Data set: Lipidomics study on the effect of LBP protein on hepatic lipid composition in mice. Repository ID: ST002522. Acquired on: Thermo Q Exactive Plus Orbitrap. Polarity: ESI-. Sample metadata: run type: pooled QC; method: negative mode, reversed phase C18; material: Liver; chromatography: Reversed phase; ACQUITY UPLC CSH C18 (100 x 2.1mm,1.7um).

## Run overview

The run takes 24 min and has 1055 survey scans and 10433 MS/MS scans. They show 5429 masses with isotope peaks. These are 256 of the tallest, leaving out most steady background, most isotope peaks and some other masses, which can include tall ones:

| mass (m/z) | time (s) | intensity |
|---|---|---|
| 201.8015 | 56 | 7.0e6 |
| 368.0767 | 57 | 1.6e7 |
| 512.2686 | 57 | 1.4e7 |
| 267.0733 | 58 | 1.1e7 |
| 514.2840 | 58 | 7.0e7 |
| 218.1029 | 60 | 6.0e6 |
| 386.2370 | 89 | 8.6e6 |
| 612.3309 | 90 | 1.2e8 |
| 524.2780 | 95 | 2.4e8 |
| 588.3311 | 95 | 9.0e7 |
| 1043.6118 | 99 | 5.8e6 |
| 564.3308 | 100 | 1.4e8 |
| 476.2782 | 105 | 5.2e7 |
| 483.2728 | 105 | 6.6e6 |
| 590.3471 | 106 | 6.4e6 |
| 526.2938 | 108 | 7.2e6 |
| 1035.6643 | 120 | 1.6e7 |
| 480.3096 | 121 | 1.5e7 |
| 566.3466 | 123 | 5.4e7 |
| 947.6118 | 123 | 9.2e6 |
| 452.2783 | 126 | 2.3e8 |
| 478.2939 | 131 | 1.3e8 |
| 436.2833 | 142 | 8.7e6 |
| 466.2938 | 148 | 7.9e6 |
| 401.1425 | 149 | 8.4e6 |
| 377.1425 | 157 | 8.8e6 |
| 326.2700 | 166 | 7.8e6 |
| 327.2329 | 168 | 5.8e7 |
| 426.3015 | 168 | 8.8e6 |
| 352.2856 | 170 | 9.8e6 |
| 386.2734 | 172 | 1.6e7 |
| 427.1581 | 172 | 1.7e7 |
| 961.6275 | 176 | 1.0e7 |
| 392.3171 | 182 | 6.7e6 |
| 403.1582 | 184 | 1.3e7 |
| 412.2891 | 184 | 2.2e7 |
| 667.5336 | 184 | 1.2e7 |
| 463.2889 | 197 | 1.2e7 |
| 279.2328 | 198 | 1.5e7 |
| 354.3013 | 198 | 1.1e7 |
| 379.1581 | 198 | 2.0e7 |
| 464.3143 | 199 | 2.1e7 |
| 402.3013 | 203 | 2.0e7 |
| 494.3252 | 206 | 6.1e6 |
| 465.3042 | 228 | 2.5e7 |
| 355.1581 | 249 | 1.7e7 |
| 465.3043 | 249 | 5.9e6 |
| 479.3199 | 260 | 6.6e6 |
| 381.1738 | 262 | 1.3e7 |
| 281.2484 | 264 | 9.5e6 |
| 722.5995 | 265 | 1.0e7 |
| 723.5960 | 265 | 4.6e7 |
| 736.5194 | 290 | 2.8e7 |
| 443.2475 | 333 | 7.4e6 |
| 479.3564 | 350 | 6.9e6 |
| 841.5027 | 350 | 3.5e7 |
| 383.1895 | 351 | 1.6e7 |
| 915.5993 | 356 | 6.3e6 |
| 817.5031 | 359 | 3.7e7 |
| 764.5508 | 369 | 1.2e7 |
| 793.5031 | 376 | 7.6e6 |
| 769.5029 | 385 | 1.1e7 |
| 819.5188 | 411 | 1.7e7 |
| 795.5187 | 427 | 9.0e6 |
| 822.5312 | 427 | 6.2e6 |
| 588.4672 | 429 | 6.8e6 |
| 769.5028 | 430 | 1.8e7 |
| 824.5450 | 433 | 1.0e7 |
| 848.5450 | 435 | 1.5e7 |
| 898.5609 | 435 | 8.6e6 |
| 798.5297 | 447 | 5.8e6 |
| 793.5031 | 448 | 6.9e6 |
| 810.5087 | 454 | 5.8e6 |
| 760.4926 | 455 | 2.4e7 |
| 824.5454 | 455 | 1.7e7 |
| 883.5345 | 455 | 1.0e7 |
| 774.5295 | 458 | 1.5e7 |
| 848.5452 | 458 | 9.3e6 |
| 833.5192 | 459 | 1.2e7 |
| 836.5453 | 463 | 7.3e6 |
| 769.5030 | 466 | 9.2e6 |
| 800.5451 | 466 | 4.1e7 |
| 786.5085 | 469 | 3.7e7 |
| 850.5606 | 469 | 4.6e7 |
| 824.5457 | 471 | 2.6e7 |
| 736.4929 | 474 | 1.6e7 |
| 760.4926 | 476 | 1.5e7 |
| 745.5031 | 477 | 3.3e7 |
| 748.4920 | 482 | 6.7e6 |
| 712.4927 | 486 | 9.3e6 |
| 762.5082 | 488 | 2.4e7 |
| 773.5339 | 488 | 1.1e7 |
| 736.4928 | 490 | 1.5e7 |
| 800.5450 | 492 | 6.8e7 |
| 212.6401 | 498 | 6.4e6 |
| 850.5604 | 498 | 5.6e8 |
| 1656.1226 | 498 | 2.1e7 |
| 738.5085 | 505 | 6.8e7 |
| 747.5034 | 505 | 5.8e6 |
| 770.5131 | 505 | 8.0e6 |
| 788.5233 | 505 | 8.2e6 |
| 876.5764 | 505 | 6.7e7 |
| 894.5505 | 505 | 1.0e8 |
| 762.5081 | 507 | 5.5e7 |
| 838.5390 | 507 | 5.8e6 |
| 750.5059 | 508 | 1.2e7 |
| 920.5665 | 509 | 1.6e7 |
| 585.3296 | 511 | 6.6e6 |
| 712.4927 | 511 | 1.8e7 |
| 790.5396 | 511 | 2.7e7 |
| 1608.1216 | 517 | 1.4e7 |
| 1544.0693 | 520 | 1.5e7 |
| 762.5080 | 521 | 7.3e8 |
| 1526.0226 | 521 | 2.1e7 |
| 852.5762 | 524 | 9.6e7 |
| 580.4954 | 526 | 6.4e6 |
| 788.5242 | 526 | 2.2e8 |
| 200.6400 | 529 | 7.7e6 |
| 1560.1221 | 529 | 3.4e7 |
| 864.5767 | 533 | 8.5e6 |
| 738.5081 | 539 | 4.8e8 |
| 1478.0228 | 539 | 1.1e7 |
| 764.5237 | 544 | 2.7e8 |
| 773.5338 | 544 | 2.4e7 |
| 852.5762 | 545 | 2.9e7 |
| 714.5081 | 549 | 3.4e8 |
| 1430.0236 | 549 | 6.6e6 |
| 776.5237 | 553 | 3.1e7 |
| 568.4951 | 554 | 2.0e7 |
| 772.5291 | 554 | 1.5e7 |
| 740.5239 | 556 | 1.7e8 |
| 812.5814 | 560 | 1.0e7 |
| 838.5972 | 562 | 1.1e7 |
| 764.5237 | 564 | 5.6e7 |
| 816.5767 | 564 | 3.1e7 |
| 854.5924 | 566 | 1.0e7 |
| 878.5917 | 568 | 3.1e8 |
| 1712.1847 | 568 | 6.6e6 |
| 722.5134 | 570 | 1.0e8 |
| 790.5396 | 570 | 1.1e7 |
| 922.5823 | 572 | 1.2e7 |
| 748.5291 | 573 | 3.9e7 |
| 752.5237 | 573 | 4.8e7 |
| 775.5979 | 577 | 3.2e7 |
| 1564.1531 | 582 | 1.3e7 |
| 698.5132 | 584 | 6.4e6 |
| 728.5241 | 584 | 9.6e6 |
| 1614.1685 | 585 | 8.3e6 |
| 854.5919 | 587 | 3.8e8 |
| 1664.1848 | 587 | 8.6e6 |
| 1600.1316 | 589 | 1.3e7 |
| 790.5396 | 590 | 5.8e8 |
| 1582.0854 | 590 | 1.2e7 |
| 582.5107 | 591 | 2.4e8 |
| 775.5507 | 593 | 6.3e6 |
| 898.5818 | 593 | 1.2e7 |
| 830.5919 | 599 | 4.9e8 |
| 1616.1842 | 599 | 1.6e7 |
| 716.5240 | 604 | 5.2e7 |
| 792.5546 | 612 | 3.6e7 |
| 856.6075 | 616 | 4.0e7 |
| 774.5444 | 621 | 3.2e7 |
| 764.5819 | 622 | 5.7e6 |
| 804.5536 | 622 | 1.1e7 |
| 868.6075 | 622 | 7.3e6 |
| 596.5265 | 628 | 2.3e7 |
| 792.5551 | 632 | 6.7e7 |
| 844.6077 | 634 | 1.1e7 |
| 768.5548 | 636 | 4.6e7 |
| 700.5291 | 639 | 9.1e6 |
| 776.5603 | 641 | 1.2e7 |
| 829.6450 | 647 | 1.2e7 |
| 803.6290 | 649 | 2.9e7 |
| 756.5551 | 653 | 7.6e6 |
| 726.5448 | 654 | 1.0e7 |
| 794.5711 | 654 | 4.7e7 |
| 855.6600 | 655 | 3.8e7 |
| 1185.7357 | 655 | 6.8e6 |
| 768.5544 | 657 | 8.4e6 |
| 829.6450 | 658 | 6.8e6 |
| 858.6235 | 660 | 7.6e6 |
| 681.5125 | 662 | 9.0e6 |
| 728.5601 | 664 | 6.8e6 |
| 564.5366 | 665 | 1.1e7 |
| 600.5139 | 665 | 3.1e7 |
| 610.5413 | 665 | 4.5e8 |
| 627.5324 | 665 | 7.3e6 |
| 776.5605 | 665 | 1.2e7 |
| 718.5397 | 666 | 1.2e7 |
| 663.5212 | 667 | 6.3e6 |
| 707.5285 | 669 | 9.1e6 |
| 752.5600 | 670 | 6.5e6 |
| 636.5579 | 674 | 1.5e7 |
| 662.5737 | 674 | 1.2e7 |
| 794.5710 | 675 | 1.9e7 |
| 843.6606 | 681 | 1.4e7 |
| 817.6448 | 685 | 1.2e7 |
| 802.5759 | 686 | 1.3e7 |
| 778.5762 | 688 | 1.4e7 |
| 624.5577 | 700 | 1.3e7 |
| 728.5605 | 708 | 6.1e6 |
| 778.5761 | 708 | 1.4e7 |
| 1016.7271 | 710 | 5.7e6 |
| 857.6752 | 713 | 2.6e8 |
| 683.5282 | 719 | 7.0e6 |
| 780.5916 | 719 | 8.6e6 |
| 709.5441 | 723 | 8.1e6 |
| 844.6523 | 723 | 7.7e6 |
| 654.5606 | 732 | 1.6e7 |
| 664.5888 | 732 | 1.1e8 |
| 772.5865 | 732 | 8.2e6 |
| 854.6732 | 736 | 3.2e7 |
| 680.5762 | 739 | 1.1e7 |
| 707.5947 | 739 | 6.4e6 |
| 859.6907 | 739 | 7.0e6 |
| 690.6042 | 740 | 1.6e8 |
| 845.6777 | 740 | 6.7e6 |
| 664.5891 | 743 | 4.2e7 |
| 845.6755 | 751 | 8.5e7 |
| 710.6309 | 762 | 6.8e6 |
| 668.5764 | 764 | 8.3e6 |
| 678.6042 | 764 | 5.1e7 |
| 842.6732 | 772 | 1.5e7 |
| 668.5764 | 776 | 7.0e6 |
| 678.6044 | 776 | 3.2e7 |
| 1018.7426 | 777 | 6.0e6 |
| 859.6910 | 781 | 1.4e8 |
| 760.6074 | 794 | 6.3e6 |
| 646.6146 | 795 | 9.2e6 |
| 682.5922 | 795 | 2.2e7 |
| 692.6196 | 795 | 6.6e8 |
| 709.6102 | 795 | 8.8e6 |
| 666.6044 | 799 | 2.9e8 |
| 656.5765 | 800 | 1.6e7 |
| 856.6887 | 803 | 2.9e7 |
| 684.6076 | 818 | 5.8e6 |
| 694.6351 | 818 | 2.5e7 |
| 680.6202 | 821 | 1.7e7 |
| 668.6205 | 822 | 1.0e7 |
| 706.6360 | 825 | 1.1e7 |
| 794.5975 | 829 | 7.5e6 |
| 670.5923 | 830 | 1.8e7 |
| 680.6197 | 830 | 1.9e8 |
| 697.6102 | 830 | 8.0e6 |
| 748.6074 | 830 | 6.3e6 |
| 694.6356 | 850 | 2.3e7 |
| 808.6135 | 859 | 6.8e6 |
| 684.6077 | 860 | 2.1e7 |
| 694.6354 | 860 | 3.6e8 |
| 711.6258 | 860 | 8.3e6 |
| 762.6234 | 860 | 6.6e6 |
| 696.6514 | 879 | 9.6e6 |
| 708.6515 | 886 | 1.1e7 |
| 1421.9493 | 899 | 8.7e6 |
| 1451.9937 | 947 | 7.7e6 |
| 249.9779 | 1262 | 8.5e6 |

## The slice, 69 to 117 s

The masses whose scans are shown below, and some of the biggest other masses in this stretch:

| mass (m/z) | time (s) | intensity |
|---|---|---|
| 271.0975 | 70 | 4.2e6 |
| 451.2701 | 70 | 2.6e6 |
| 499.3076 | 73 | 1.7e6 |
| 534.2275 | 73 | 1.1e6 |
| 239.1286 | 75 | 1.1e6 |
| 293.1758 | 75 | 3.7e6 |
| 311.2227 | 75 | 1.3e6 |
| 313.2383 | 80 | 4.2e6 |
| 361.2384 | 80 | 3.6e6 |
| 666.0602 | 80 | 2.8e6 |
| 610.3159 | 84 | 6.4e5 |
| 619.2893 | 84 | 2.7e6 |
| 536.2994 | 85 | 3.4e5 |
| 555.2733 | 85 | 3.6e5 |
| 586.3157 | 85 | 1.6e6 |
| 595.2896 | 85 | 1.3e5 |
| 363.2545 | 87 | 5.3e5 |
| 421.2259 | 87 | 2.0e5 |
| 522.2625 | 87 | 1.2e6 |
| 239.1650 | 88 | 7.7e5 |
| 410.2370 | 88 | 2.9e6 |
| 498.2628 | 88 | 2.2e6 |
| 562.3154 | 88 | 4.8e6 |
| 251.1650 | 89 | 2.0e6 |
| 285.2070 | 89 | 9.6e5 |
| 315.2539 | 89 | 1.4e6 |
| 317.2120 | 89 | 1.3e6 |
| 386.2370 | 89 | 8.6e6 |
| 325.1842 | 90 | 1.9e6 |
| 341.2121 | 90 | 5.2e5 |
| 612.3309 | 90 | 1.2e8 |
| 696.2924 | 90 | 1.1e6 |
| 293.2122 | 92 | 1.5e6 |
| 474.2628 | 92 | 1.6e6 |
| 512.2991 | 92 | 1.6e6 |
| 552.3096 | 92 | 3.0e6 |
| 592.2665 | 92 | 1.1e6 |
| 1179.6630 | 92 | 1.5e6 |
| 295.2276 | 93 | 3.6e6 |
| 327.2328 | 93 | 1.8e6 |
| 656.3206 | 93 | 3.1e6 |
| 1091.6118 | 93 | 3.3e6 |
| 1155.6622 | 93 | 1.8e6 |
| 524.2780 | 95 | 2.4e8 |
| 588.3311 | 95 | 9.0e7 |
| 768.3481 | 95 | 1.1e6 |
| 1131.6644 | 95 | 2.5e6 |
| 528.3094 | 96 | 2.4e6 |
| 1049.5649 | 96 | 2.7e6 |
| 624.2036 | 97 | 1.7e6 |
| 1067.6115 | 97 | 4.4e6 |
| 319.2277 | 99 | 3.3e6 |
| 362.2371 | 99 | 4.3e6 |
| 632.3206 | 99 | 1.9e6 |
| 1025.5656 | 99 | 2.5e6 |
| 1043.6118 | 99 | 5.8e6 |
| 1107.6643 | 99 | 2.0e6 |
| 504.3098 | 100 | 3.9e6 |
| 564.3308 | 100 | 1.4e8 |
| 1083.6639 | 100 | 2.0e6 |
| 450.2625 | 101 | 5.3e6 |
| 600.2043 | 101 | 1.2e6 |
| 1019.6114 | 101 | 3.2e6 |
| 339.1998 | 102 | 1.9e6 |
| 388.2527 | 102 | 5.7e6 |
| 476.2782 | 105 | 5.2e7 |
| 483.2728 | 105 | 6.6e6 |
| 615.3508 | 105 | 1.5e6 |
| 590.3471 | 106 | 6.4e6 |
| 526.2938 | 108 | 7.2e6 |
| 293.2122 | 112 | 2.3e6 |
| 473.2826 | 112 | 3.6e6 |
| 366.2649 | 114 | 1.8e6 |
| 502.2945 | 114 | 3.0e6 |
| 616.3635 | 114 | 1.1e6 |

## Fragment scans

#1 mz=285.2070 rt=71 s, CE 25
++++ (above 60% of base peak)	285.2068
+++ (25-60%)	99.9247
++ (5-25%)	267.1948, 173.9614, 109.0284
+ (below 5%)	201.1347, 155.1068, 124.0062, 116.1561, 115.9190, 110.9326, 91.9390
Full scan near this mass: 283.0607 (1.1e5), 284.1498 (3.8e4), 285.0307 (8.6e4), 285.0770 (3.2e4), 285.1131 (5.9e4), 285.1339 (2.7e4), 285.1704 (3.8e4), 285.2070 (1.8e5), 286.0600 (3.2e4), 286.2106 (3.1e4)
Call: Ion formula probably C16H29O4-. This scan alone may not settle the call. The spectrum may be mixed.

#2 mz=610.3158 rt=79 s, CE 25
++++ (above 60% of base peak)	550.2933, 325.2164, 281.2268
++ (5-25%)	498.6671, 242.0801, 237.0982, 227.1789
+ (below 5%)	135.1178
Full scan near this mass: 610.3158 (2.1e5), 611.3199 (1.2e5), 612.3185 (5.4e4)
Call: Losses from the precursor: C2H4O2 to 550.2933. Formula candidates: C31H49NO9P-, score 0.79. The first would be C31H50NO9P as [M-H]-. Under C31H49NO9P-: assigned ions: 550.2933 C29H45NO7P-, 325.2164 C22H29O2-, 281.2268 C21H29-, 242.0801 C7H17NO6P-, 135.1178 C10H15-.

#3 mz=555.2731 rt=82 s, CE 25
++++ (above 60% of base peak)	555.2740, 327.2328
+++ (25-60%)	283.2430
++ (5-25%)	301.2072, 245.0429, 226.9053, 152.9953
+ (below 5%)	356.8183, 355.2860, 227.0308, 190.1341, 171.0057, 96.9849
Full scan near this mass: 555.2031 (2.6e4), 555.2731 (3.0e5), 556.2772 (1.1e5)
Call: LPG 22:6, C28H45O9P, [M-H]-; lysophosphatidylglycerol by its class-specific fragments.
Annotated peaks:
- m/z 152.9953 C3H6O5P-
- m/z 171.0057 C3H8O6P-
- m/z 245.0429 C6H14O8P-
- m/z 283.2430 C21H31-
- m/z 327.2328 C22H31O2-
- m/z 555.2740 precursor

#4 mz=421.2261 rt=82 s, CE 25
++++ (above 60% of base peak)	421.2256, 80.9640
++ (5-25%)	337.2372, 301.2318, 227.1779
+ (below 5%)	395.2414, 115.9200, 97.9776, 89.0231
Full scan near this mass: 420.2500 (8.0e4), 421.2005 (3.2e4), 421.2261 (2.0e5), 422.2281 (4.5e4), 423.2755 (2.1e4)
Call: Ion formula probably C20H37O7S-. This scan alone may not settle the call.

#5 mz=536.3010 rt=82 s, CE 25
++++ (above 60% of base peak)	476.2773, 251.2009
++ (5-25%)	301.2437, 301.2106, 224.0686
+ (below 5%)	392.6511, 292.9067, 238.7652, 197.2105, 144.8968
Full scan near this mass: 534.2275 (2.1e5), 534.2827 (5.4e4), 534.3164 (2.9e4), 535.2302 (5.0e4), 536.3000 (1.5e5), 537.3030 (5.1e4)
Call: Fragments are those of a lysophosphatidylcholine. Mass fits LPC 16:2, C24H46NO7P, as [M+HCOO]-.
Annotated peaks:
- m/z 224.0686 C7H15NO5P-
- m/z 251.2009 C16H27O2-
- m/z 476.2773 C23H43NO7P- loss of C2H4O2

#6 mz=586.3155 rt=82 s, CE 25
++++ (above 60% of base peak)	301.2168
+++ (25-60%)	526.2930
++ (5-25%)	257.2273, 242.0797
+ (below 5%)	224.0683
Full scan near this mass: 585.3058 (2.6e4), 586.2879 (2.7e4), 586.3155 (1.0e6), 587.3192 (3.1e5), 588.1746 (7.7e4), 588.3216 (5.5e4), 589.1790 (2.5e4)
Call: LPC 20:5, C28H48NO7P, [M+HCOO]-; lysophosphatidylcholine by its class-specific fragments.
Annotated peaks:
- m/z 242.0797 C7H17NO6P-
- m/z 257.2273 C19H29-
- m/z 301.2168 C20H29O2-
- m/z 526.2930 C27H45NO7P- loss of C2H4O2

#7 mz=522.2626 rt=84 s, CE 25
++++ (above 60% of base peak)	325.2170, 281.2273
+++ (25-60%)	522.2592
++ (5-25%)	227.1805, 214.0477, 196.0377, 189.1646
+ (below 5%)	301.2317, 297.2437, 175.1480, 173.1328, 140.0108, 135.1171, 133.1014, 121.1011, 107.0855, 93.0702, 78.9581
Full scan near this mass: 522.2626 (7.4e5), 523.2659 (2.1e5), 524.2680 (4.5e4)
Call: Tentatively the lipid LPE 22:7 (C27H42NO7P, [M-H]-). (p = 0.57).
Annotated peaks:
- m/z 78.9581 O3P-
- m/z 133.1014 C10H13-
- m/z 135.1171 C10H15-
- m/z 140.0108 C2H7NO4P-
- m/z 189.1646 C14H21-
- m/z 196.0377 C5H11NO5P-
- m/z 214.0477 C5H13NO6P-
- m/z 227.1805 C17H23-
- m/z 281.2273 C21H29-
- m/z 325.2170 C22H29O2-
- m/z 522.2592 precursor

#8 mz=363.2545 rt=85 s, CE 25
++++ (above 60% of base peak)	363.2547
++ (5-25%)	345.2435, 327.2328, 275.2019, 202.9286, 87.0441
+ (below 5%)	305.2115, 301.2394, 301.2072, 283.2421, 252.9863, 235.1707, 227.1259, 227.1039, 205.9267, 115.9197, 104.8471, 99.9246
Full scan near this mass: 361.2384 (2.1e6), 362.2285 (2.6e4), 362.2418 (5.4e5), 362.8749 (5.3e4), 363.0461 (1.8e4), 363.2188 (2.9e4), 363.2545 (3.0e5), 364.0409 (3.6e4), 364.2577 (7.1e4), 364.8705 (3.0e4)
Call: Tentatively the lipid FA 22:4;O2 (C22H36O4, [M-H]-). (p = 0.61).
Annotated peaks:
- m/z 87.0441 C4H7O2-
- m/z 235.1707 C15H23O2-
- m/z 275.2019 C18H27O2- loss of C4H8O2
- m/z 283.2421 C21H31- loss of CH4O4
- m/z 305.2115 C19H29O3- loss of C3H6O
- m/z 327.2328 C22H31O2- loss of 2 H2O
- m/z 345.2435 C22H33O3- loss of H2O
- m/z 363.2547 precursor

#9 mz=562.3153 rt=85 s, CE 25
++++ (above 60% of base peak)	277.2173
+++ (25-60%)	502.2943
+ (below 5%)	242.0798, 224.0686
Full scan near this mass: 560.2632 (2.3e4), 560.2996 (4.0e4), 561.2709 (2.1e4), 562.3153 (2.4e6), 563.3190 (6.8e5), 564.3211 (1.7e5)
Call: Ion C27H49NO9P-, likely [M+HCOO]- of C26H48NO7P; structure open. (p = 0.95).
Annotated peaks:
- m/z 277.2173 C18H29O2-
- m/z 502.2943 C25H45NO7P- loss of C2H4O2

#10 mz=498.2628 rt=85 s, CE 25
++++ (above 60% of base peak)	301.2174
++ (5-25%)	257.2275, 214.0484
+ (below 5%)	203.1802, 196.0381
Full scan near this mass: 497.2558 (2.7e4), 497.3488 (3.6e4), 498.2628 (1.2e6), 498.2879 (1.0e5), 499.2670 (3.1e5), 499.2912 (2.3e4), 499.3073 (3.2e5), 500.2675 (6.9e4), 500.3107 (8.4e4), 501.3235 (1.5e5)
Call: Lipid: LPE 20:5 (C25H42NO7P, [M-H]-). Double-bond position and branching are not determined.
Annotated peaks:
- m/z 214.0484 C5H13NO6P-
- m/z 257.2275 C19H29-
- m/z 301.2174 C20H29O2-

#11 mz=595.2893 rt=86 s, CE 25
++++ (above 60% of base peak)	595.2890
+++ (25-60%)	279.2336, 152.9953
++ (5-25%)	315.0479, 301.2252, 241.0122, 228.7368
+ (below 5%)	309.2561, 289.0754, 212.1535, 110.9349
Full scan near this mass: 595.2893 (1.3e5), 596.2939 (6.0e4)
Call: lysophosphatidylinositol; LPI 18:2; C27H49O12P; [M-H]-.
Annotated peaks:
- m/z 152.9953 C3H6O5P-
- m/z 241.0122 C6H10O8P-
- m/z 279.2336 C18H31O2-
- m/z 309.2561 C16H38O3P-
- m/z 315.0479 C9H16O10P-
- m/z 595.2890 precursor

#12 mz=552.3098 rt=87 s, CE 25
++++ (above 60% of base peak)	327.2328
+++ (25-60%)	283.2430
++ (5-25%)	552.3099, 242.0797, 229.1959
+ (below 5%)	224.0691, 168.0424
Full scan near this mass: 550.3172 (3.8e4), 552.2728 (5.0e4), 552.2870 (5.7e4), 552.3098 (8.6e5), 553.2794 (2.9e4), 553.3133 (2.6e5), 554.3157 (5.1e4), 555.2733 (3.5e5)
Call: Ion formula C29H47NO7P-; adduct and structure open. (p = 0.97). Likely class: Glycerophospholipids.
Annotated peaks:
- m/z 229.1959 C17H25-
- m/z 242.0797 C7H17NO6P-
- m/z 283.2430 C21H31-
- m/z 327.2328 C22H31O2-
- m/z 552.3099 precursor

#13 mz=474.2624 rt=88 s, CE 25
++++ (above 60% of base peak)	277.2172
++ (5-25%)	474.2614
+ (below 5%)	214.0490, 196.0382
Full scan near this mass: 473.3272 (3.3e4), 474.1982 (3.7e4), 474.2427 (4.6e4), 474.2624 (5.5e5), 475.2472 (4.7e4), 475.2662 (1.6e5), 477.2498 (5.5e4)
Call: lysophosphatidylethanolamine; LPE 18:3; C23H42NO7P; [M-H]-.
Annotated peaks:
- m/z 277.2172 C18H29O2-
- m/z 474.2614 precursor

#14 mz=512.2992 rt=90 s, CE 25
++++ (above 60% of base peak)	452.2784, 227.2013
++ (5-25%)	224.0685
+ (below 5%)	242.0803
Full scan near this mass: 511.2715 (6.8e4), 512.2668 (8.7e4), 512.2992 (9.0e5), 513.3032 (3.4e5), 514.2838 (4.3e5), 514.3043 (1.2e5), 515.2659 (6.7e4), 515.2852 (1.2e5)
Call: lysophosphatidylcholine; LPC 14:0; C22H46NO7P; [M+HCOO]-.
Annotated peaks:
- m/z 224.0685 C7H15NO5P-
- m/z 227.2013 C14H27O2-
- m/z 452.2784 C21H43NO7P- loss of C2H4O2

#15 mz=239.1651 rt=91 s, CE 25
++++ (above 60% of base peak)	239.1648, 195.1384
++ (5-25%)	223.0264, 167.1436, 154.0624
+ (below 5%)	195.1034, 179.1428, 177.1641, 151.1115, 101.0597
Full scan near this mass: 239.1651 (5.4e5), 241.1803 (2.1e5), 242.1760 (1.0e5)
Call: Ion C14H23O3-, likely [M-H]- of C14H24O3; structure open. (p = 0.79).
Structure candidates for C14H24O3 [M-H]-, most likely first:
- 4-hydroxy-5-methyl-3-nonylideneoxolan-2-one, CCCCCCCCC=C1C(=O)OC(C)C1O 0.12
- none of these 0.88
Annotated peaks:
- m/z 101.0597 C5H9O2-
- m/z 154.0624 C8H10O3-•
- m/z 167.1436 C11H19O- loss of C3H4O2
- m/z 177.1641 C13H21- loss of CH2O3
- m/z 195.1034 C11H15O3- loss of C3H8
- m/z 195.1384 C12H19O2- loss of C2H4O
- m/z 239.1648 precursor

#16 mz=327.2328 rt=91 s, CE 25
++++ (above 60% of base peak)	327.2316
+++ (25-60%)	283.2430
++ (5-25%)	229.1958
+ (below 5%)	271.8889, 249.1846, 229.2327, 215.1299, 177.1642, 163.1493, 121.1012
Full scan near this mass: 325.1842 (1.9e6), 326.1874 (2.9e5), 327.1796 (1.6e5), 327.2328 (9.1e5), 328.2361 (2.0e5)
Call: Appears at about the same time as scan 12, whose fragments include this mass, so it may be a piece formed before the scan. From this scan alone: Ion formula C22H31O2-; adduct and structure open. May be an in-source fragment. (p = 1.00).
Annotated peaks:
- m/z 121.1012 C9H13-
- m/z 177.1642 C13H21-
- m/z 229.1958 C17H25- loss of C5H6O2
- m/z 283.2430 C21H31- loss of CO2
- m/z 327.2316 precursor

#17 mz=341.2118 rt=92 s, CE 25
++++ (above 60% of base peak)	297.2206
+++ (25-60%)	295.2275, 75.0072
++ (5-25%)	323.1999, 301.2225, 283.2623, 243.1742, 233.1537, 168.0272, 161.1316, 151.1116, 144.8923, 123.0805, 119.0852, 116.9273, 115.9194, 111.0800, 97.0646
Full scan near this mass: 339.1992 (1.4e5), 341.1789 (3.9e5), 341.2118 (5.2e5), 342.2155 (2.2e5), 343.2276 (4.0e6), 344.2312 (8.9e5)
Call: Ion formula C22H29O3-; adduct and structure open. This scan alone may not settle the call.

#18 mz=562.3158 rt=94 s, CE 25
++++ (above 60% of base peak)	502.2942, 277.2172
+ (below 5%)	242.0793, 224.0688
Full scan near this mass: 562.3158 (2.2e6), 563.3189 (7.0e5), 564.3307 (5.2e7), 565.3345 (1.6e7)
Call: LPC 18:3, C26H48NO7P, [M+HCOO]-; lysophosphatidylcholine by its class-specific fragments. The chain is known only by its carbons and double bonds.
Annotated peaks:
- m/z 224.0688 C7H15NO5P-
- m/z 277.2172 C18H29O2-
- m/z 502.2942 C25H45NO7P- loss of C2H4O2

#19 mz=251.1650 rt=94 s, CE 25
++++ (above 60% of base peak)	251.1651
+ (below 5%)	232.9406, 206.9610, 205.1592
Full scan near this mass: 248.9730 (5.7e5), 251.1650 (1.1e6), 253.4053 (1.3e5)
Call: Ion formula C15H23O3-; adduct and structure open. This scan alone may not settle the call. (p = 0.93).
Annotated peaks:
- m/z 205.1592 C14H21O- loss of CH2O2
- m/z 251.1651 precursor

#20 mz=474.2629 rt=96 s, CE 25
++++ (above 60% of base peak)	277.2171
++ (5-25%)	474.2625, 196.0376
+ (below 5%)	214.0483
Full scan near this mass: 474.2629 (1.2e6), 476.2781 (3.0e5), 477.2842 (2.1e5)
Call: lysophosphatidylethanolamine; LPE 18:3; C23H42NO7P; [M-H]-.
Annotated peaks:
- m/z 196.0376 C5H11NO5P-
- m/z 277.2171 C18H29O2-
- m/z 474.2625 precursor

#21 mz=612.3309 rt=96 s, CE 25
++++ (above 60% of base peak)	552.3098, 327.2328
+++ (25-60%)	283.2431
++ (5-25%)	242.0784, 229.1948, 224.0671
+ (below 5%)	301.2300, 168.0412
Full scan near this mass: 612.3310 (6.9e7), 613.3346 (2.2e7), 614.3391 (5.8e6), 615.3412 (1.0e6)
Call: Lipid: LPC 22:6 (C30H50NO7P, [M+HCOO]-).
Annotated peaks:
- m/z 283.2431 C21H31-
- m/z 327.2328 C22H31O2-
- m/z 552.3098 C29H47NO7P- loss of C2H4O2

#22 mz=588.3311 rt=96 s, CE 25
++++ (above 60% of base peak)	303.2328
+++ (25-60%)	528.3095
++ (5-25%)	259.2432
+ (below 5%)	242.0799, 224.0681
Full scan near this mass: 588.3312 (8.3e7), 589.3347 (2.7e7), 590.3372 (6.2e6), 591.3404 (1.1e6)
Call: Fragments are those of a lysophosphatidylcholine. Mass fits LPC 20:4, C28H50NO7P, as [M+HCOO]-. The chain is known only by its carbons and double bonds.
Annotated peaks:
- m/z 259.2432 C19H31-
- m/z 303.2328 C20H31O2-
- m/z 528.3095 C27H47NO7P- loss of C2H4O2

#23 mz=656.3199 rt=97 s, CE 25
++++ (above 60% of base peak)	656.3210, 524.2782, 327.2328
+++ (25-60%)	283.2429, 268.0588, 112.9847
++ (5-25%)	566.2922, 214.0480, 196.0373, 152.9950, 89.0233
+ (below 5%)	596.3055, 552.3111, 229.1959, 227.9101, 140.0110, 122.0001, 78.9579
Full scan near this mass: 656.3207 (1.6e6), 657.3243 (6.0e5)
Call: Elutes with scan 22, and together they fit one molecule, C28H50NO7P, as [M+HCOO]- there and [M+HCOO+HCOONa]- here. That would make the ion C30H52NNaO11P-.
Annotated peaks:
- m/z 112.9847 C2H2NaO4-
- m/z 229.1959 C17H25-
- m/z 283.2429 C21H31-
- m/z 327.2328 C22H31O2-
- m/z 524.2782 C27H43NO7P-
- m/z 656.3210 precursor

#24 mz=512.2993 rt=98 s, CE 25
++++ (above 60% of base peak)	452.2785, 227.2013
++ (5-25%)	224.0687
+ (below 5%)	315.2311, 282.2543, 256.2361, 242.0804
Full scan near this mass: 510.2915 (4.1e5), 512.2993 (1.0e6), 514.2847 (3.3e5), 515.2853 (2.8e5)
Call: Lipid: LPC 14:0 (C22H46NO7P, [M+HCOO]-).
Annotated peaks:
- m/z 224.0687 C7H15NO5P-
- m/z 227.2013 C14H27O2-
- m/z 452.2785 C21H43NO7P- loss of C2H4O2

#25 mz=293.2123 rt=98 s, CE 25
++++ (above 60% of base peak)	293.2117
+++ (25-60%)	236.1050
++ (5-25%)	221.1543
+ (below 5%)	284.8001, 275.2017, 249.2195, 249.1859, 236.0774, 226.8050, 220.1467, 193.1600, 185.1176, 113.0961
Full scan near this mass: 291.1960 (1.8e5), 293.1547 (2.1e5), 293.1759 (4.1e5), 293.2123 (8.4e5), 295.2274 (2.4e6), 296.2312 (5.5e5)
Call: Ion C18H29O3-, likely [M-H]- of C18H30O3; structure open.

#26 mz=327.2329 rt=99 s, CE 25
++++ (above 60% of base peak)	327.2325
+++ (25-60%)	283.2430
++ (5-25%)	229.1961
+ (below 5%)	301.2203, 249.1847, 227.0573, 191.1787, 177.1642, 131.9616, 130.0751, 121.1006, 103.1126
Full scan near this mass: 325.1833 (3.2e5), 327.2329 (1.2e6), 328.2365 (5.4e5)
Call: Appears at about the same time as scan 21, which has this ion among its fragments, so it may be a piece formed before the scan. From this scan alone: Ion formula C22H31O2-; adduct and structure open. (p = 1.00). Likely class: Fatty Acyls. May be an in-source fragment.
Annotated peaks:
- m/z 229.1961 C17H25- loss of C5H6O2
- m/z 283.2430 C21H31- loss of CO2
- m/z 327.2325 precursor

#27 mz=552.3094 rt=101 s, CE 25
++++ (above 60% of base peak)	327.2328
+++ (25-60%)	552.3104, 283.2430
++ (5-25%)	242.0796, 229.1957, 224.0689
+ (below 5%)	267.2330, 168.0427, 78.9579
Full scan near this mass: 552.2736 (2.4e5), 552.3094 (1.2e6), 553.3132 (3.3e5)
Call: Comes out with scan 21, which has this ion among its fragments, so it may be a piece broken off in the ion source. From this scan alone: Ion formula C29H47NO7P-; adduct and structure open. (p = 0.97). Likely class: Glycerophospholipids.
Annotated peaks:
- m/z 224.0689 C7H15NO5P-
- m/z 229.1957 C17H25-
- m/z 242.0796 C7H17NO6P-
- m/z 267.2330 C17H31O2-
- m/z 283.2430 C21H31-
- m/z 327.2328 C22H31O2-
- m/z 552.3104 precursor

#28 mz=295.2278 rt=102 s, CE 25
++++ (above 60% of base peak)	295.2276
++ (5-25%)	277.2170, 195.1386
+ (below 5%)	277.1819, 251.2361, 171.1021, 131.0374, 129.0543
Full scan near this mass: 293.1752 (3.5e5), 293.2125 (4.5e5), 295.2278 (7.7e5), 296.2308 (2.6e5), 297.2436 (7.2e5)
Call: Ion formula C18H31O3-; adduct and structure open. (p = 1.00).
Annotated peaks:
- m/z 171.1021 C9H15O3-
- m/z 195.1386 C12H19O2-
- m/z 277.2170 C18H29O2- loss of H2O
- m/z 295.2276 precursor

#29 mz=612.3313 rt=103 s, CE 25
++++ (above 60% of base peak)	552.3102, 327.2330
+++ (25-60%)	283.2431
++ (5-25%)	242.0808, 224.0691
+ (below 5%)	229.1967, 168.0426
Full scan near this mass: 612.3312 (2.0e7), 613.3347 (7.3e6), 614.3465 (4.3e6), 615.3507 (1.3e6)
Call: Lipid: LPC 22:6 (C30H50NO7P, [M+HCOO]-).
Annotated peaks:
- m/z 224.0691 C7H15NO5P-
- m/z 229.1967 C17H25-
- m/z 283.2431 C21H31-
- m/z 327.2330 C22H31O2-
- m/z 552.3102 C29H47NO7P- loss of C2H4O2

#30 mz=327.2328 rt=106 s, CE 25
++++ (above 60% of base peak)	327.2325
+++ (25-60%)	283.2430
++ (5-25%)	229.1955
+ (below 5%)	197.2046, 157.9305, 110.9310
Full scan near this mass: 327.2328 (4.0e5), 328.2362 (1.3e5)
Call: Appears at about the same time as scan 21, whose fragments include this mass, so it may be a piece broken off in the ion source. Going by this scan only: Ion formula C22H31O2-; adduct and structure open. May be an in-source fragment. (p = 0.92).
Annotated peaks:
- m/z 229.1955 C17H25- loss of C5H6O2
- m/z 283.2430 C21H31- loss of CO2
- m/z 327.2325 precursor

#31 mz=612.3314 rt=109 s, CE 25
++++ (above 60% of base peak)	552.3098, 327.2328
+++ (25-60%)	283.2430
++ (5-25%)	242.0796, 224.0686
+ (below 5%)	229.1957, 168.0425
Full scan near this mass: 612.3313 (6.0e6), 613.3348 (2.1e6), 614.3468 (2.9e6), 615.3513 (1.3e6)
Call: [M+HCOO]- of LPC 22:6, C30H50NO7P (rule-based lipid annotation).
Annotated peaks:
- m/z 224.0686 C7H15NO5P-
- m/z 229.1957 C17H25-
- m/z 242.0796 C7H17NO6P-
- m/z 283.2430 C21H31-
- m/z 327.2328 C22H31O2-
- m/z 552.3098 C29H47NO7P- loss of C2H4O2

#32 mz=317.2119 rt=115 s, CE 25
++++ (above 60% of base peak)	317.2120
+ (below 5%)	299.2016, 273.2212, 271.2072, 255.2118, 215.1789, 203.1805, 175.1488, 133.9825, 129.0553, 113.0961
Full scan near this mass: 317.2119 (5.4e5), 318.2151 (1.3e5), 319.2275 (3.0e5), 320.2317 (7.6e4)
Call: Ion formula C20H29O3-; adduct and structure open. (p = 1.00).
Annotated peaks:
- m/z 113.0961 C7H13O-
- m/z 129.0553 C6H9O3-
- m/z 175.1488 C13H19-
- m/z 203.1805 C15H23-
- m/z 255.2118 C19H27- loss of CH2O3
- m/z 271.2072 C19H27O- loss of CH2O2
- m/z 273.2212 C19H29O- loss of CO2
- m/z 299.2016 C20H27O2- loss of H2O
- m/z 317.2120 precursor

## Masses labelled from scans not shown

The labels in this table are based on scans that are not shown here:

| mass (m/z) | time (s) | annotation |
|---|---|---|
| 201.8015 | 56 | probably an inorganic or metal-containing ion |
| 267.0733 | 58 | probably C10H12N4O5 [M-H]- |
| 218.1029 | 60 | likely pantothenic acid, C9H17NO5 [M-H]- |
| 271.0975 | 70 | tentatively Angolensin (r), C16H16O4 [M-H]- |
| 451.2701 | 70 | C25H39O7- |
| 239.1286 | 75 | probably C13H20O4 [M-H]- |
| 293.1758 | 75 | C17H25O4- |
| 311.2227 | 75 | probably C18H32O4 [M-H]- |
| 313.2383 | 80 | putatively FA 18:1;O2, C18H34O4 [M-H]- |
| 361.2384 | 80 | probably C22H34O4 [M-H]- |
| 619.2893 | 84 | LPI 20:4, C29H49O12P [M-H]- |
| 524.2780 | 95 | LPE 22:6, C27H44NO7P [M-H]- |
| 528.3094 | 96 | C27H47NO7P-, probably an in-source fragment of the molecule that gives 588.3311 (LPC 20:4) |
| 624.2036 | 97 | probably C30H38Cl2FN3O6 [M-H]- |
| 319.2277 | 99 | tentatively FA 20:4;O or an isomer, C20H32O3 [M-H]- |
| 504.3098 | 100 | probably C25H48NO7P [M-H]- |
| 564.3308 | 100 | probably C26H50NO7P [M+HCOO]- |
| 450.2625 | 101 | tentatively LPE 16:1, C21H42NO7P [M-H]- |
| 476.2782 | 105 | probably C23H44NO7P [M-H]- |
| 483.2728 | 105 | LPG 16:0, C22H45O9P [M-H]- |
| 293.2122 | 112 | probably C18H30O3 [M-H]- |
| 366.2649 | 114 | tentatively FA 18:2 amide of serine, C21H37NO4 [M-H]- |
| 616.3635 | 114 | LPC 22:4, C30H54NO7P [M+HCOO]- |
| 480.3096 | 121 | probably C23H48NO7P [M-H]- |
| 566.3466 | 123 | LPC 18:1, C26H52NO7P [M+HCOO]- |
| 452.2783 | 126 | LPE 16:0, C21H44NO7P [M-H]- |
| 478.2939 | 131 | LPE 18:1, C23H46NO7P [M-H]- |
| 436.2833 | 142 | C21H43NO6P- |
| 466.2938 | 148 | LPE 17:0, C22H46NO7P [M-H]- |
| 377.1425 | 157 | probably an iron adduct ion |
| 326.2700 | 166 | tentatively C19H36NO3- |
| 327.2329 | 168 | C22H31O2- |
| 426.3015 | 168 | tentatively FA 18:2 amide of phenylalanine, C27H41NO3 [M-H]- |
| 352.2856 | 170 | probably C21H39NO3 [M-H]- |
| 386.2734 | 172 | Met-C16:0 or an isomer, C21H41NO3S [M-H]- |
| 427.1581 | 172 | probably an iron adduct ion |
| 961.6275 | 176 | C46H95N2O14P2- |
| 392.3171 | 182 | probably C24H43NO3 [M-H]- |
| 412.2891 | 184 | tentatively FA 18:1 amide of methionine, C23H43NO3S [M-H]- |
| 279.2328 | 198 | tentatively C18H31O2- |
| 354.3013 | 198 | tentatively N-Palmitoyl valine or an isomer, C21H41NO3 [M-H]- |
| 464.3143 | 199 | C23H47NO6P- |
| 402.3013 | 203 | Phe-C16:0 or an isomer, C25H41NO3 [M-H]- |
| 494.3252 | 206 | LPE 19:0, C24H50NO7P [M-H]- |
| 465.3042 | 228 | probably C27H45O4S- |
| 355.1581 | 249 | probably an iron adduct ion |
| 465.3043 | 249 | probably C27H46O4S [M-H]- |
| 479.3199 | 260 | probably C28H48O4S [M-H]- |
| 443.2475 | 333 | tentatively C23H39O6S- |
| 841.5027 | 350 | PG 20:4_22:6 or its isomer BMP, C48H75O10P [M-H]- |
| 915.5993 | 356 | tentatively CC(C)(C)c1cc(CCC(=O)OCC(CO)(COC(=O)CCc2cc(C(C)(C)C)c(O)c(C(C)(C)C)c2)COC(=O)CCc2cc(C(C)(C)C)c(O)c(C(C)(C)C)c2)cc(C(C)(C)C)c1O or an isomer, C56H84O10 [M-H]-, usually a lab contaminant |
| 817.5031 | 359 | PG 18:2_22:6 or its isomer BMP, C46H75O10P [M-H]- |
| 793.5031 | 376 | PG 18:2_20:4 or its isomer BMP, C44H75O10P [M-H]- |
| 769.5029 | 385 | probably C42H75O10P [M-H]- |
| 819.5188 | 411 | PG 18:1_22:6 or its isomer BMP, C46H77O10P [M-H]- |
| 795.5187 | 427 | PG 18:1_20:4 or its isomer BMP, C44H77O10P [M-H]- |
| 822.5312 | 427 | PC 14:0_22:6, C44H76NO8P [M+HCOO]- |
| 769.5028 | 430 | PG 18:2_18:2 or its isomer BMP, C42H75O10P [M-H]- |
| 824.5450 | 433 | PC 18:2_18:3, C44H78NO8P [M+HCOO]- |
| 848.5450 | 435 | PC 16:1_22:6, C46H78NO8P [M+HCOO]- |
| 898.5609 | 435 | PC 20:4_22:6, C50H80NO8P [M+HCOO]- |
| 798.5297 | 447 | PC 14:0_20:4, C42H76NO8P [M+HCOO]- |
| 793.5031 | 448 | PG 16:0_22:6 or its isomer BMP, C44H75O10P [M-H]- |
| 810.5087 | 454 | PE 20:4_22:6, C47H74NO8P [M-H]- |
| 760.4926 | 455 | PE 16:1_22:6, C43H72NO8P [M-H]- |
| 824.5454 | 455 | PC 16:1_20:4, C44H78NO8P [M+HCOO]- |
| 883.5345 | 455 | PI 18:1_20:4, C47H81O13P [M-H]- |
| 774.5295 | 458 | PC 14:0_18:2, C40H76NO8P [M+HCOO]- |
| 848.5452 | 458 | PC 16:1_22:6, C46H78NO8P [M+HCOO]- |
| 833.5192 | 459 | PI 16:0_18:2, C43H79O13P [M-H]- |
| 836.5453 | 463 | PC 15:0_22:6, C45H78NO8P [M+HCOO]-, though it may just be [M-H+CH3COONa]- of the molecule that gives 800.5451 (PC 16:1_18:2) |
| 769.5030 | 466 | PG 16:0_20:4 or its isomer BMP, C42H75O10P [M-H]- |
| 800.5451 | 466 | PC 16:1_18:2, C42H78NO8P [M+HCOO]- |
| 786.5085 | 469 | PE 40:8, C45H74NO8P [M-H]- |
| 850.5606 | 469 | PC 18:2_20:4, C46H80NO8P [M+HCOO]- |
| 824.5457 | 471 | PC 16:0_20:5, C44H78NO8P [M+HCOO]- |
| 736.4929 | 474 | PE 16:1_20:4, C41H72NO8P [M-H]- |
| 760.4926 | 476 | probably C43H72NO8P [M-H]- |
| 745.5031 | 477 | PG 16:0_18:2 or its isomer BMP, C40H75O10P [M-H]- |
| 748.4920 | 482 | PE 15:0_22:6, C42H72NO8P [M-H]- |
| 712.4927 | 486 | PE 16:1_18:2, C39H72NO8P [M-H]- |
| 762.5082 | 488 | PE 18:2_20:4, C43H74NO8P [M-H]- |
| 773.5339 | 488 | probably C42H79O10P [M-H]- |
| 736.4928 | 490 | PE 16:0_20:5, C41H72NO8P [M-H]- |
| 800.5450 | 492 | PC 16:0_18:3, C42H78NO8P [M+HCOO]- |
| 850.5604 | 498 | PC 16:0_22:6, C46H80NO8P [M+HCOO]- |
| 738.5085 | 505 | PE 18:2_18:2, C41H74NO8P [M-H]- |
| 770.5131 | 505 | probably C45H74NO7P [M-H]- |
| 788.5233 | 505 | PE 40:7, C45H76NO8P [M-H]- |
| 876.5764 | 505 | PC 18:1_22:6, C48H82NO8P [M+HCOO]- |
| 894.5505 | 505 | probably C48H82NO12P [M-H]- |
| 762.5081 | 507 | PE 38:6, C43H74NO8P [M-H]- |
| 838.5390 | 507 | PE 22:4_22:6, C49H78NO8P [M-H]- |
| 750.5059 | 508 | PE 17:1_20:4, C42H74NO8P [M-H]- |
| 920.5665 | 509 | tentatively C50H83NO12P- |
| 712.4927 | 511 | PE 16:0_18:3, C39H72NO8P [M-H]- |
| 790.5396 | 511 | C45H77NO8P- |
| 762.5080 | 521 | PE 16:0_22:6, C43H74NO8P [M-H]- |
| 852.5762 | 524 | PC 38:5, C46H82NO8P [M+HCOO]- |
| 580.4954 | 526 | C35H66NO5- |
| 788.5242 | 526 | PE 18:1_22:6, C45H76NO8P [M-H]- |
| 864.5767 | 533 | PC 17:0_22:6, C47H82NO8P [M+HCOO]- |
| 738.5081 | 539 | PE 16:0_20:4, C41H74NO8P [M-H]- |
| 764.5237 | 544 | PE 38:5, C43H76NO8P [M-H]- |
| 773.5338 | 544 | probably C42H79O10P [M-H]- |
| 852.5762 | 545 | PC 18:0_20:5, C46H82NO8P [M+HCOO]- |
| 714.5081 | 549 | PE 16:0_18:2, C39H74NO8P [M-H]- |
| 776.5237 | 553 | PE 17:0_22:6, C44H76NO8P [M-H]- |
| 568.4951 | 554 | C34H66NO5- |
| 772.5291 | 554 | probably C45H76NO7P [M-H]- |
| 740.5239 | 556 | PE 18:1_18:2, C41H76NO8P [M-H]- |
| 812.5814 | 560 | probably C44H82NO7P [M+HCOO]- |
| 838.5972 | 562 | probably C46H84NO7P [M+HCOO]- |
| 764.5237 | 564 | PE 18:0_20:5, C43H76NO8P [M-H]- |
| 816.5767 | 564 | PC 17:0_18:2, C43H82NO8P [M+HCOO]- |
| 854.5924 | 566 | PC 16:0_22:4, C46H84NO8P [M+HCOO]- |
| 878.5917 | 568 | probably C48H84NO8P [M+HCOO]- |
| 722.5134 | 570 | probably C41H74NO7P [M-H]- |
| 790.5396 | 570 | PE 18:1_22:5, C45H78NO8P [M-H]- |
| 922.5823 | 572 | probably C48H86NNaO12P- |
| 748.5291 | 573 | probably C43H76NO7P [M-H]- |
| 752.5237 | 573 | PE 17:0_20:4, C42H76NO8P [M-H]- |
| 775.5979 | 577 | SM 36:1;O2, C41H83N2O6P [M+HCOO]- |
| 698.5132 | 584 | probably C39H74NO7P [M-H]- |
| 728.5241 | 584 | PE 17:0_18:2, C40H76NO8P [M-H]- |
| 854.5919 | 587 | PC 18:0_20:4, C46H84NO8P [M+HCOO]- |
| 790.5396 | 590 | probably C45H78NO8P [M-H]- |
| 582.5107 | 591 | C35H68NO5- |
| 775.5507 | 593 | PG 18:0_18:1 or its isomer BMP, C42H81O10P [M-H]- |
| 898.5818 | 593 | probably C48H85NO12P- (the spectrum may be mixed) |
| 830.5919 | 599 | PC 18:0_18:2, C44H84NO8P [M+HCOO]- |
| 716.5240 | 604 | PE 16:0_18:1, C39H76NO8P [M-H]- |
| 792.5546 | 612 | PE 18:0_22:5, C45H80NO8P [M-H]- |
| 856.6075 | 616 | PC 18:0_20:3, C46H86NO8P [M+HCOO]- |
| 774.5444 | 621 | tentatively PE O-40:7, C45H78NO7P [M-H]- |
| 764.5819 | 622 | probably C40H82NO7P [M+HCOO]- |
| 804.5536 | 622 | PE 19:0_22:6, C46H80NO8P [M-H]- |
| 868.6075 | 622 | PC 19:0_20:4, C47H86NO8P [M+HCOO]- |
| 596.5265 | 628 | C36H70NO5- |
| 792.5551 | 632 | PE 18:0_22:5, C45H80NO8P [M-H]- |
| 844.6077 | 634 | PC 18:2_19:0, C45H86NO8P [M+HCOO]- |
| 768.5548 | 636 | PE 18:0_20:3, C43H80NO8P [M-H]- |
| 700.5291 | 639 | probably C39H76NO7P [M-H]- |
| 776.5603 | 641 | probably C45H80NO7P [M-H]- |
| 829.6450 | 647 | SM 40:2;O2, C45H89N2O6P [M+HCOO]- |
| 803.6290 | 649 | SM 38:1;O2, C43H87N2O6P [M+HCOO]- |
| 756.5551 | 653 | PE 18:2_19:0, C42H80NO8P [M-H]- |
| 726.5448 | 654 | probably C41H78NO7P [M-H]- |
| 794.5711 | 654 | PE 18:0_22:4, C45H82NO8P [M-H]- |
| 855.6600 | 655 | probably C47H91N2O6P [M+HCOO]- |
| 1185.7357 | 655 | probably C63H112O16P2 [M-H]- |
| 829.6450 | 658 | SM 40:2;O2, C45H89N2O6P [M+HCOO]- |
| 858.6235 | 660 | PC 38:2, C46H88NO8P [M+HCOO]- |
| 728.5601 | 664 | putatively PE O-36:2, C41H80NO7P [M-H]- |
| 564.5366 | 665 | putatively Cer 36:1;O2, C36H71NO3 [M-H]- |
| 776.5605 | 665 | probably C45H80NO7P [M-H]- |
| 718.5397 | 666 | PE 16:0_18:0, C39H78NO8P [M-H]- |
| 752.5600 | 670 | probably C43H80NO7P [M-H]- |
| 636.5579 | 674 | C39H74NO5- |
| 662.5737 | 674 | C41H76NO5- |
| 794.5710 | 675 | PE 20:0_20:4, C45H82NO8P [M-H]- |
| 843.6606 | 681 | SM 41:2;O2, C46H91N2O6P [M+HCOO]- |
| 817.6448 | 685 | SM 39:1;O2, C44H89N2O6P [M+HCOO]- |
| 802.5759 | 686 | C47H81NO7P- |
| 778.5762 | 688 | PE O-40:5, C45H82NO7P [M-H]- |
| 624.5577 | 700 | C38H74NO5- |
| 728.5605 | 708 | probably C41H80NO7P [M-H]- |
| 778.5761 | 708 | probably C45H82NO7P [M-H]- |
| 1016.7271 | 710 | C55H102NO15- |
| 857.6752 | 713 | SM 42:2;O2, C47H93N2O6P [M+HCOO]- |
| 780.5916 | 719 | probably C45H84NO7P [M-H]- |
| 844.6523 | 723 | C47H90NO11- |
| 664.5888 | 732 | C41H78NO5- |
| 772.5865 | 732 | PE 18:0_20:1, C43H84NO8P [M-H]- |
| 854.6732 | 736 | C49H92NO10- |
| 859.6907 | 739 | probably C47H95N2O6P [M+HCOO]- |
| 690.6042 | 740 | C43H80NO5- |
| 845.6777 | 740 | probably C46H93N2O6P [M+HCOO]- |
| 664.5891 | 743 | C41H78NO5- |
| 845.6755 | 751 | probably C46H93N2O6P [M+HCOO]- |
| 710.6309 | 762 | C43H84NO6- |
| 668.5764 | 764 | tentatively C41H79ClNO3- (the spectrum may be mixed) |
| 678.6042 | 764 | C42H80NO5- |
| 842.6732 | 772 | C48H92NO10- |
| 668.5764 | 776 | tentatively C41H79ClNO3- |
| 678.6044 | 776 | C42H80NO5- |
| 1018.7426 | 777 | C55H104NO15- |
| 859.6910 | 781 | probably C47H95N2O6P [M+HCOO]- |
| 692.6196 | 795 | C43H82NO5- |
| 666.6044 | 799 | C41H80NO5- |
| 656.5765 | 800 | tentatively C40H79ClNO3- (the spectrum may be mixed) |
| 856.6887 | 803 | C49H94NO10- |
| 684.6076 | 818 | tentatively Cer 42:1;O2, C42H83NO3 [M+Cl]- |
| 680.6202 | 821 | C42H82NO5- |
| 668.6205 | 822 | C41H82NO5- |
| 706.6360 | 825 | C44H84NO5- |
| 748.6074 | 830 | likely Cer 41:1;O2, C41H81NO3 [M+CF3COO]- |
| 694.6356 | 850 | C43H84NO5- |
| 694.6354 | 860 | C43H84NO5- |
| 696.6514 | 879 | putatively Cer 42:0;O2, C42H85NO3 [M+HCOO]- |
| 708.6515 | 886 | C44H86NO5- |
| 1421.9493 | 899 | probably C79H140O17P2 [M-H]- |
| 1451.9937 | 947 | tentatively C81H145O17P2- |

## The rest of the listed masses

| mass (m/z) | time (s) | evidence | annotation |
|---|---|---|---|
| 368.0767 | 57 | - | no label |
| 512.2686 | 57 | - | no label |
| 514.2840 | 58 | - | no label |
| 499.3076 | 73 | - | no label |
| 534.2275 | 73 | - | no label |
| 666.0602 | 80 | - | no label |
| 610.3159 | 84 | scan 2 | no label |
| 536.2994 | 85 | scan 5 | LPC 16:2, C24H46NO7P [M+HCOO]- |
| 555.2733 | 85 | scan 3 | LPG 22:6, C28H45O9P [M-H]- |
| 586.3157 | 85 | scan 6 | LPC 20:5, C28H48NO7P [M+HCOO]- |
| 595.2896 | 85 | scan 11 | LPI 18:2, C27H49O12P [M-H]- |
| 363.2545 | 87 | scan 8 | tentatively FA 22:4;O2, C22H36O4 [M-H]- |
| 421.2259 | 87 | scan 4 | tentatively C20H37O7S- |
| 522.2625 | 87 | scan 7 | tentatively LPE 22:7, C27H42NO7P [M-H]- |
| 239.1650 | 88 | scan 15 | probably C14H24O3 [M-H]- |
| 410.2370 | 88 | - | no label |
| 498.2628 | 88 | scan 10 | LPE 20:5, C25H42NO7P [M-H]- |
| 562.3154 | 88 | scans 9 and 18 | LPC 18:3, C26H48NO7P [M+HCOO]- |
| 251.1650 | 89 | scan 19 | probably C15H23O3- |
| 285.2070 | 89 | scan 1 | tentatively C16H29O4- (the spectrum may be mixed) |
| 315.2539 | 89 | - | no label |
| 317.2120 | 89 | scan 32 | C20H29O3- |
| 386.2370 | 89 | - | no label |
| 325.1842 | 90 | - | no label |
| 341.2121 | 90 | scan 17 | probably C22H29O3- |
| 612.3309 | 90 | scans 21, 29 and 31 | LPC 22:6, C30H50NO7P [M+HCOO]- |
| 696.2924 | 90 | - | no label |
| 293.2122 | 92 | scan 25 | probably C18H30O3 [M-H]- |
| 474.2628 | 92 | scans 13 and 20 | LPE 18:3, C23H42NO7P [M-H]- |
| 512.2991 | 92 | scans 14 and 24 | LPC 14:0, C22H46NO7P [M+HCOO]- |
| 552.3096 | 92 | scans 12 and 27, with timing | C29H47NO7P-, probably an in-source fragment of the molecule that gives 612.3309 (LPC 22:6) |
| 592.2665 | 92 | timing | probably [M-H+HCOONa]- of the molecule that gives 524.2780 (LPE 22:6) |
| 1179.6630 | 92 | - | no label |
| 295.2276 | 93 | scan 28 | C18H31O3- |
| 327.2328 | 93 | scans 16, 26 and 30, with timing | C22H31O2-, probably an in-source fragment of the molecule that gives 612.3309 (LPC 22:6) |
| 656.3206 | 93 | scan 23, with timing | probably [M+HCOO+HCOONa]- of the molecule that gives 588.3311 (LPC 20:4) |
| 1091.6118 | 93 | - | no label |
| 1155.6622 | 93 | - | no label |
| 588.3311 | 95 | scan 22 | LPC 20:4, C28H50NO7P [M+HCOO]- |
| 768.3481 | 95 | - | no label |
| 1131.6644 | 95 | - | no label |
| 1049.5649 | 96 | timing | probably [2M-H]- of the molecule that gives 524.2780 (LPE 22:6) |
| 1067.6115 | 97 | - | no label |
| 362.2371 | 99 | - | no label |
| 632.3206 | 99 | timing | probably [M+HCOO+HCOONa]- of the molecule that gives 564.3308 (C26H50NO7P) |
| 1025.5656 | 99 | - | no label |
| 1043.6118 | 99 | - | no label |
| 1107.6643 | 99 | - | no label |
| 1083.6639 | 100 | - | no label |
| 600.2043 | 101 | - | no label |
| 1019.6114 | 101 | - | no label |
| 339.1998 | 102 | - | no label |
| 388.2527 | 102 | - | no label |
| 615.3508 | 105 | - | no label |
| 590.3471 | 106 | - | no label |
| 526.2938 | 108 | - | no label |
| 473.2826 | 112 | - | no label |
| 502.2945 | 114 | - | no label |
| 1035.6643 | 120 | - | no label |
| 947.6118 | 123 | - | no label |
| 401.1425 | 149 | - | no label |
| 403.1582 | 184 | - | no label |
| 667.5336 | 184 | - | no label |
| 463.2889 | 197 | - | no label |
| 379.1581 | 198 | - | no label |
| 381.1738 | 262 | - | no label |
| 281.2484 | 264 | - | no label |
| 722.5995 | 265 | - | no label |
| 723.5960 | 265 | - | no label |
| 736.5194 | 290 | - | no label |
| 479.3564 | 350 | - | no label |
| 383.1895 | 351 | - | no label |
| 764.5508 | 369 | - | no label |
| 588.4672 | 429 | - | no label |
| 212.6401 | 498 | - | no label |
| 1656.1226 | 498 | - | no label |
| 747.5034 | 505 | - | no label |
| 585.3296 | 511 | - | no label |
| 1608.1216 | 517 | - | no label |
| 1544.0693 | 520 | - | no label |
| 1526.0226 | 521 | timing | probably [2M-H]- of the molecule that gives 762.5080 (PE 16:0_22:6) |
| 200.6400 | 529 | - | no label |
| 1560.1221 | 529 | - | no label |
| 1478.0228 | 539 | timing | probably [2M-H]- of the molecule that gives 738.5081 (PE 16:0_20:4) |
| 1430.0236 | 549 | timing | probably [2M-H]- of the molecule that gives 714.5081 (PE 16:0_18:2) |
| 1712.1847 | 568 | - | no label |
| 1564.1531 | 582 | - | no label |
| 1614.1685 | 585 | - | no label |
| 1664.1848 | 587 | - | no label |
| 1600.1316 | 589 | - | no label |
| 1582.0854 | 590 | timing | probably [2M-H]- of the molecule that gives 790.5396 (C45H78NO8P) |
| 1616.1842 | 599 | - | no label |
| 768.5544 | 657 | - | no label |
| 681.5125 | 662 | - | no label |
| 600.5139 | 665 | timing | probably [M+Cl]- of the molecule that gives 564.5366 (putatively Cer 36:1;O2) |
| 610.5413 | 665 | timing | probably [M+HCOO]- of the molecule that gives 564.5366 (putatively Cer 36:1;O2) |
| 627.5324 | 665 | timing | probably [M+NO3]- of the molecule that gives 564.5366 (putatively Cer 36:1;O2) |
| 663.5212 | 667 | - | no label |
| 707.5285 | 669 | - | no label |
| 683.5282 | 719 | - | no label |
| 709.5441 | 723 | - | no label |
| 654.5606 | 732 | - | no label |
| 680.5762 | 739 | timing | probably [M+Cl]- of the molecule that gives 690.6042 (C42H79NO3) |
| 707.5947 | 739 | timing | probably [M+NO3]- of the molecule that gives 690.6042 (C42H79NO3) |
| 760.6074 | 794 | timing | probably [M+HCOO+HCOONa]- of the molecule that gives 692.6196 (C42H81NO3) |
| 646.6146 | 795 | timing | probably [M-H]- of the molecule that gives 692.6196 (C42H81NO3) |
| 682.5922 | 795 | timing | probably [M+Cl]- of the molecule that gives 692.6196 (C42H81NO3) |
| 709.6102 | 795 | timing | probably [M+NO3]- of the molecule that gives 692.6196 (C42H81NO3) |
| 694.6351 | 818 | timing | probably [M+HCOO]- of the molecule that gives 684.6076 (tentatively Cer 42:1;O2) |
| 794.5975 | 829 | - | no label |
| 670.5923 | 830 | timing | probably [M+Cl]- of the molecule that gives 748.6074 (likely Cer 41:1;O2) |
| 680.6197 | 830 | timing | probably [M+HCOO]- of the molecule that gives 748.6074 (likely Cer 41:1;O2) |
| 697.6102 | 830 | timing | probably [M+NO3]- of the molecule that gives 748.6074 (likely Cer 41:1;O2) |
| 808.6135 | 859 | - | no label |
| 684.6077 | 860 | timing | probably [M+Cl]- of the molecule that gives 694.6354 (C42H83NO3) |
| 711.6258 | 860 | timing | probably [M+NO3]- of the molecule that gives 694.6354 (C42H83NO3) |
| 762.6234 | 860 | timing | probably [M+HCOO+HCOONa]- of the molecule that gives 694.6354 (C42H83NO3) |
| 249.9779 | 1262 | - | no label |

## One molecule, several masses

- At 90 s, 3 masses probably come from one molecule, LPC 22:6 (C30H50NO7P): 612.3309 [M+HCOO]-, 327.2328 fragment and 552.3096 fragment.
- At 95 s, 3 masses probably come from one molecule, LPC 20:4 (C28H50NO7P): 588.3311 [M+HCOO]-, 656.3206 [M+HCOO+HCOONa]- and 528.3094 fragment.
- At 95 s, 3 masses probably come from one molecule, LPE 22:6 (C27H44NO7P): 524.2780 [M-H]-, 592.2665 [M-H+HCOONa]- and 1049.5649 [2M-H]-.
- At 100 s, 2 masses probably come from one molecule, C26H50NO7P: 564.3308 [M+HCOO]- and 632.3206 [M+HCOO+HCOONa]-.
- At 521 s, 2 masses probably come from one molecule, PE 16:0_22:6 (C43H74NO8P): 762.5080 [M-H]- and 1526.0226 [2M-H]-.
- At 539 s, 2 masses probably come from one molecule, PE 16:0_20:4 (C41H74NO8P): 738.5081 [M-H]- and 1478.0228 [2M-H]-.
- At 549 s, 2 masses probably come from one molecule, PE 16:0_18:2 (C39H74NO8P): 714.5081 [M-H]- and 1430.0236 [2M-H]-.
- At 590 s, 2 masses probably come from one molecule, C45H78NO8P: 790.5396 [M-H]- and 1582.0854 [2M-H]-.
- At 665 s, 4 masses probably come from one molecule, putatively Cer 36:1;O2 (C36H71NO3): 564.5366 [M-H]-, 610.5413 [M+HCOO]-, 600.5139 [M+Cl]- and 627.5324 [M+NO3]-.
- At 740 s, 3 masses probably come from one molecule, C42H79NO3: 690.6042 [M+HCOO]-, 680.5762 [M+Cl]- and 707.5947 [M+NO3]-.
- At 795 s, 5 masses probably come from one molecule, C42H81NO3: 692.6196 [M+HCOO]-, 646.6146 [M-H]-, 682.5922 [M+Cl]-, 709.6102 [M+NO3]- and 760.6074 [M+HCOO+HCOONa]-.
- At 818 s, 2 masses probably come from one molecule, tentatively Cer 42:1;O2 (C42H83NO3): 684.6076 [M+Cl]- and 694.6351 [M+HCOO]-.
- At 830 s, 4 masses probably come from one molecule, likely Cer 41:1;O2 (C41H81NO3): 748.6074 [M+CF3COO]-, 680.6197 [M+HCOO]-, 670.5923 [M+Cl]- and 697.6102 [M+NO3]-.
- At 860 s, 4 masses probably come from one molecule, C42H83NO3: 694.6354 [M+HCOO]-, 684.6077 [M+Cl]-, 711.6258 [M+NO3]- and 762.6234 [M+HCOO+HCOONa]-.